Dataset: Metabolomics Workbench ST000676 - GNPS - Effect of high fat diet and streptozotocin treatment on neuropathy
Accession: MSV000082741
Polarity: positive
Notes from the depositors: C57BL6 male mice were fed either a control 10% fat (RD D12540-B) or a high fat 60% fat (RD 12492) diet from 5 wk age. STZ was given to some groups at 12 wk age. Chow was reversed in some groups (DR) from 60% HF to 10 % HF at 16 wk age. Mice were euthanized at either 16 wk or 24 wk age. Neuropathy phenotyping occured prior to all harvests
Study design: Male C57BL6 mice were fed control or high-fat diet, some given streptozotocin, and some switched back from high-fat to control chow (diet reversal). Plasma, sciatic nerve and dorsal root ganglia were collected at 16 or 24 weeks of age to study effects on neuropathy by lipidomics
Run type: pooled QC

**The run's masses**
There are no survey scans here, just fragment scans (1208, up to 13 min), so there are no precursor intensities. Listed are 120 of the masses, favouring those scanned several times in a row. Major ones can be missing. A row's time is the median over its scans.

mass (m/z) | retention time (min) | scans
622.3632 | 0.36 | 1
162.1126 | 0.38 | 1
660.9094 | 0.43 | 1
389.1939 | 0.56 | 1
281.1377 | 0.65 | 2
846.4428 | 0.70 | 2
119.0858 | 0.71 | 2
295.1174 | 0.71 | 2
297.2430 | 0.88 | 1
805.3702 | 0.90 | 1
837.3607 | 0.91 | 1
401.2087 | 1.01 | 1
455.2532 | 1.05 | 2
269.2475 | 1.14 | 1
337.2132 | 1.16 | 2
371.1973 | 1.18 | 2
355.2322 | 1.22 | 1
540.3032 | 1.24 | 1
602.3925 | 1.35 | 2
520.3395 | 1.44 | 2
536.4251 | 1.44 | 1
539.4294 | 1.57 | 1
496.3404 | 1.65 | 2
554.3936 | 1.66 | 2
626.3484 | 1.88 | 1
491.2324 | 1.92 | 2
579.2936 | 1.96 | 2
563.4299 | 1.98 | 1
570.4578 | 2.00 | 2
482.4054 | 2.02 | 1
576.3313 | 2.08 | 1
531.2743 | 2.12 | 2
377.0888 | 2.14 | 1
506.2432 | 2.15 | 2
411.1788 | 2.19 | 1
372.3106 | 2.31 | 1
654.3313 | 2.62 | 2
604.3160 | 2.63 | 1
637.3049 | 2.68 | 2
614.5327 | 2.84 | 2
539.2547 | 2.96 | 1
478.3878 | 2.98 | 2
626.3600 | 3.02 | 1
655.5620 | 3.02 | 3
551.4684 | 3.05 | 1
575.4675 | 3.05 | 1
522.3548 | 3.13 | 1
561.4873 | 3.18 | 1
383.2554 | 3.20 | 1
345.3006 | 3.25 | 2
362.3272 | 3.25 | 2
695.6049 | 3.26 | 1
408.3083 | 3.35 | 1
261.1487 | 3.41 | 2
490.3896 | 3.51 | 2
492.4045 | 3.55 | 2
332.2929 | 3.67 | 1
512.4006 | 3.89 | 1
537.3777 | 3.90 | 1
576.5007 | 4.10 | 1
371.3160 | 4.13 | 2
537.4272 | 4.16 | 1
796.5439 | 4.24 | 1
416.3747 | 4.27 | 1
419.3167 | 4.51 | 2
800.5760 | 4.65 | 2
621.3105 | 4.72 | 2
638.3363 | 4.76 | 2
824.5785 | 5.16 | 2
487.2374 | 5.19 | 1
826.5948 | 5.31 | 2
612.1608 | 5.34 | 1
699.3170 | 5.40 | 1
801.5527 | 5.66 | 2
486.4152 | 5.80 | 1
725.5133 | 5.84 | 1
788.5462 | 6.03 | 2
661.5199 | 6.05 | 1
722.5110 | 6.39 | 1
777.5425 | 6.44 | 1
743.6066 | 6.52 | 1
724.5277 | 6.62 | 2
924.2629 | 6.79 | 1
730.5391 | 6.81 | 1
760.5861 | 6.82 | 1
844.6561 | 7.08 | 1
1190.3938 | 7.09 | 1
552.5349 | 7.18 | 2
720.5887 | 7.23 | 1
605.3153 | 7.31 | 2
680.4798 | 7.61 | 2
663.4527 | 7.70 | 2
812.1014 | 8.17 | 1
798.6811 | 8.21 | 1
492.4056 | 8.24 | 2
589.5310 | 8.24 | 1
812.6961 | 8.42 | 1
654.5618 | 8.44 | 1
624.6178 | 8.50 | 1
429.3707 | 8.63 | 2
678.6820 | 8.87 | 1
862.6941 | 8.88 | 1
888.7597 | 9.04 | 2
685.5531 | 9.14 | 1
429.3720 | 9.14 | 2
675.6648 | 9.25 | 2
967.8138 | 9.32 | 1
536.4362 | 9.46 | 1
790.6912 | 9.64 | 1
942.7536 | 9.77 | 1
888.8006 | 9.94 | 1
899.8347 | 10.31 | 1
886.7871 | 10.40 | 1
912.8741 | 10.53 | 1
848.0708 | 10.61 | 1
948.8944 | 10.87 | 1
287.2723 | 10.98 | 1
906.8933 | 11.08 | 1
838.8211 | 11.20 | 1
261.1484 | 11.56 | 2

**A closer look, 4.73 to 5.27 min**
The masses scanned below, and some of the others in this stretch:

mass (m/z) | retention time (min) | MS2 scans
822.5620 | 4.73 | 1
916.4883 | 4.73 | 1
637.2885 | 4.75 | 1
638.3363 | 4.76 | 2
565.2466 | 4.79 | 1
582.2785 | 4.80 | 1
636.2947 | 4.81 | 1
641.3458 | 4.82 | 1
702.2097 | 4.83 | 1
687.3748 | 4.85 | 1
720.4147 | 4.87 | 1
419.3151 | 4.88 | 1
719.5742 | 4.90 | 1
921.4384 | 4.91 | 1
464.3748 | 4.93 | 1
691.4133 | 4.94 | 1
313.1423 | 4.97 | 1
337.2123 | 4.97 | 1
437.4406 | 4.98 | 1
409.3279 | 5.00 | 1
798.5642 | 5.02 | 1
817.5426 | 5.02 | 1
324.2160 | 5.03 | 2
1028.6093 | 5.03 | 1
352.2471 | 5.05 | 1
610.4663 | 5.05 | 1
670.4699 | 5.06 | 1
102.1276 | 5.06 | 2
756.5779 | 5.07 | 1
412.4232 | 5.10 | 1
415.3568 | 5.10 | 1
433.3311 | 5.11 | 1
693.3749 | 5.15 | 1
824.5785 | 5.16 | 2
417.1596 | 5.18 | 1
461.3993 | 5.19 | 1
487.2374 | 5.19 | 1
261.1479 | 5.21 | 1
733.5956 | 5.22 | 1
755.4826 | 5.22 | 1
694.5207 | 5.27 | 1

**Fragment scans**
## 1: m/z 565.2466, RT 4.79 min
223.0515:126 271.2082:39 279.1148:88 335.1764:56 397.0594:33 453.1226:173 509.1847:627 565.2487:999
Assigned product ions: 509.1847 C25H35O7P2+, 453.1226 C21H27O7P2+, 223.0515 C11H12O3P+. Ion formula probably C29H43O7P2+. Confidence 0.58.

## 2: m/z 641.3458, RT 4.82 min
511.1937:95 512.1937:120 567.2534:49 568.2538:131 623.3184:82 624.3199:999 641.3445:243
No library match. Formula candidates: C35H49N2O9+, score 0.08. Neutral losses: NH3 to 624.3199.

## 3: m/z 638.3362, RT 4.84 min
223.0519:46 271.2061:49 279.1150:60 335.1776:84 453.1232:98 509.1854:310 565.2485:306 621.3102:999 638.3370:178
Fragments: 621.3102 C33H51O7P2+, 509.1854 C25H35O7P2+. Ion formula probably C33H54NO7P2+. Confidence 0.59.
Candidates for C33H50O7P2 [M+NH4]+, with the chance of each: CC(C)(C)c1ccc(OP2OCC3(CO2)COP(=O)(Oc2ccc(C(C)(C)C)cc2C(C)(C)C)OC3)c(C(C)(C)C)c1 (39%); not listed (61%)

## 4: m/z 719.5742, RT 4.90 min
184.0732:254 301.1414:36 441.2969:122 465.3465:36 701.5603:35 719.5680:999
Likely formula C39H79N2O7P ([M+H]+, ion C39H80N2O7P+). This scan alone may not settle the call. Confidence 0.79.

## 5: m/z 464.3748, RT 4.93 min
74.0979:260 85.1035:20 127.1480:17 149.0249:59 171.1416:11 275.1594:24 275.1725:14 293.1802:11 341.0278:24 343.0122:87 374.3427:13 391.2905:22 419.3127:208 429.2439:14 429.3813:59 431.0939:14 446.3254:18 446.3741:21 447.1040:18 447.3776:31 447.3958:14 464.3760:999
Ion formula probably C28H50NO4+. This scan alone may not settle the call.

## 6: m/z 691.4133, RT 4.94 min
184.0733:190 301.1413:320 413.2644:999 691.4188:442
Ion formula probably C40H60NaO8+. This scan alone may not settle the call. Confidence 0.72.

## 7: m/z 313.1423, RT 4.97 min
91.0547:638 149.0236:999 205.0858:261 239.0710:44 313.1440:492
Likely Benzyl butyl phthalate, CCCCOC(=O)c1ccccc1C(=O)OCc1ccccc1 or a close isomer (C19H20O4, [M+H]+). Confidence 0.81. Class: Benzene and substituted derivatives.
Candidates for C19H20O4 [M+H]+, with the chance of each: Benzyl butyl phthalate, CCCCOC(=O)c1ccccc1C(=O)OCc1ccccc1 (45%); not listed (55%)

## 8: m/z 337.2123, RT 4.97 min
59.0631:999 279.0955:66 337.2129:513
Ion formula probably C18H29N2O4+. Some main peaks are unassigned, so the spectrum may be mixed.

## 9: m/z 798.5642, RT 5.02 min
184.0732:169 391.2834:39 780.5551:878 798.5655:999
Fragment formulas: 780.5551 C44H79NO8P+, 391.2834 C24H39O4+, 184.0732 C5H15NO4P+. Likely formula C44H80NO9P ([M+H]+, ion C44H81NO9P+). Confidence 0.83. Class: Glycerophospholipids.

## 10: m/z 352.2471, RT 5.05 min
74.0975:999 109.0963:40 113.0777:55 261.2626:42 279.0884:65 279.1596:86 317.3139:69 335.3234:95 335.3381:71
Composition C20H34NO4+; not identified further. This scan alone may not settle the call.

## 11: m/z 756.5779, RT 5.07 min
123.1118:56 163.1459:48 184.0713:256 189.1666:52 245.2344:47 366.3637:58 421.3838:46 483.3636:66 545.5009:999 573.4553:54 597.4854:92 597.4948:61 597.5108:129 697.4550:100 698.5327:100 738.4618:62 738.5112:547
Assigned product ions: 698.5327 C43H72NO6+, 597.5108 C36H69O6+, 597.4854 C39H65O4+, 421.3838 C31H49+. Ion formula probably C46H78NO7+. Confidence 0.53.

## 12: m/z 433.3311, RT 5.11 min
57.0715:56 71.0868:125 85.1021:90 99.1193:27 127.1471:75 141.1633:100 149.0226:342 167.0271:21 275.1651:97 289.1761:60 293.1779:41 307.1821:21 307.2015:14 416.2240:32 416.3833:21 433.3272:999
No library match. No formula scored well. Small ions: 141.1633 C10H21+, 85.1021 C6H13+.

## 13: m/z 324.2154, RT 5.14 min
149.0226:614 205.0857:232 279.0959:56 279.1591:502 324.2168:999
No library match. Formula candidates: C18H30NO4+, score 0.28.

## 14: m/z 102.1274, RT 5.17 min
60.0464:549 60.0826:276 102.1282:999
Ion formula probably C6H16N+.

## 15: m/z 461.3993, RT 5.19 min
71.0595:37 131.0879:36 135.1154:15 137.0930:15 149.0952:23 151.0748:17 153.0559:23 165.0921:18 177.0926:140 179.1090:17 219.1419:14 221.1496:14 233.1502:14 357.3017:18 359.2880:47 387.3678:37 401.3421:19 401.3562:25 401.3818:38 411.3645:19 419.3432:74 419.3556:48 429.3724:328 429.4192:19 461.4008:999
Ion formula probably C30H53O3+. This scan alone may not settle the call.

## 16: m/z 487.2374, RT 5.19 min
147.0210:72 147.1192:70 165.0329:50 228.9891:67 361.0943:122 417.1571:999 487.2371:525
Assigned product ions: 417.1571 C19H31O6P2+, 147.0210 C5H8O3P+. Likely formula C24H40O6P2 ([M+H]+, ion C24H41O6P2+). Confidence 0.77.
Candidates for C24H40O6P2 [M+H]+, with the chance of each: CC(C)(C)COP1OCC2(CO1)COP(Oc1ccc(C(C)(C)C)cc1C(C)(C)C)OC2 (in silico) (20%); not listed (80%)

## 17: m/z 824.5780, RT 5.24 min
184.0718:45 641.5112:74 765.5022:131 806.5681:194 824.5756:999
A weak lead: PC 38:5;O, C46H82NO9P, [M+H]+. Confidence 0.59.

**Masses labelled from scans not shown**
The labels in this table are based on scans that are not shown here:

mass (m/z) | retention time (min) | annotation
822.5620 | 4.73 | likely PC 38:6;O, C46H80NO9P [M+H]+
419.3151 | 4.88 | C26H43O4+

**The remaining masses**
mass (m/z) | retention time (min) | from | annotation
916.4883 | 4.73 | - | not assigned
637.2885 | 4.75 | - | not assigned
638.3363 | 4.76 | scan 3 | tentatively C33H54NO7P2+
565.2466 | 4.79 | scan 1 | tentatively C29H43O7P2+
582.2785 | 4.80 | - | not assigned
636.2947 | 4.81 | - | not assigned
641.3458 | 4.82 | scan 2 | not assigned
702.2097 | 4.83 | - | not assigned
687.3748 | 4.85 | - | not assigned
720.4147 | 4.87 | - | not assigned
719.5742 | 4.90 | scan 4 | probably C39H79N2O7P [M+H]+
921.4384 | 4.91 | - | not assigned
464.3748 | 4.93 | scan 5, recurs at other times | tentatively C28H50NO4+ (perhaps background, or a peak's tail)
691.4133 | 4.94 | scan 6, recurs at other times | tentatively C40H60NaO8+ (perhaps background, or a peak's tail)
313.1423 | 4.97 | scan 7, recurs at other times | likely Benzyl butyl phthalate or an isomer, C19H20O4 [M+H]+, usually a lab contaminant (perhaps background, or a peak's tail)
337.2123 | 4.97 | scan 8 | tentatively C18H29N2O4+ (the spectrum may be mixed)
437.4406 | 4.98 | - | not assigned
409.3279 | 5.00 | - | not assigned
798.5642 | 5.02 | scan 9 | probably C44H80NO9P [M+H]+
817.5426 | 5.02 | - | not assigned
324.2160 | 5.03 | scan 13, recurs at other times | not assigned (perhaps background, or a peak's tail)
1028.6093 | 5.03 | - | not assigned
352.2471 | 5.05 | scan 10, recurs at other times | probably C20H34NO4+ (perhaps background, or a peak's tail)
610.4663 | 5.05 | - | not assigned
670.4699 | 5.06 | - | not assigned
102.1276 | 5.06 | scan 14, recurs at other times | tentatively C6H16N+ (perhaps background, or a peak's tail)
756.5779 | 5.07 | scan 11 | tentatively C46H78NO7+
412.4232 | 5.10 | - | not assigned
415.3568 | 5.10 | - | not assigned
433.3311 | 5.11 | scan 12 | not assigned
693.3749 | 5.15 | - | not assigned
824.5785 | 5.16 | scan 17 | tentatively PC 38:5;O, C46H82NO9P [M+H]+
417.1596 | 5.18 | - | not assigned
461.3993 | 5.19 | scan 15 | tentatively C30H53O3+
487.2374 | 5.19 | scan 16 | probably C24H40O6P2 [M+H]+
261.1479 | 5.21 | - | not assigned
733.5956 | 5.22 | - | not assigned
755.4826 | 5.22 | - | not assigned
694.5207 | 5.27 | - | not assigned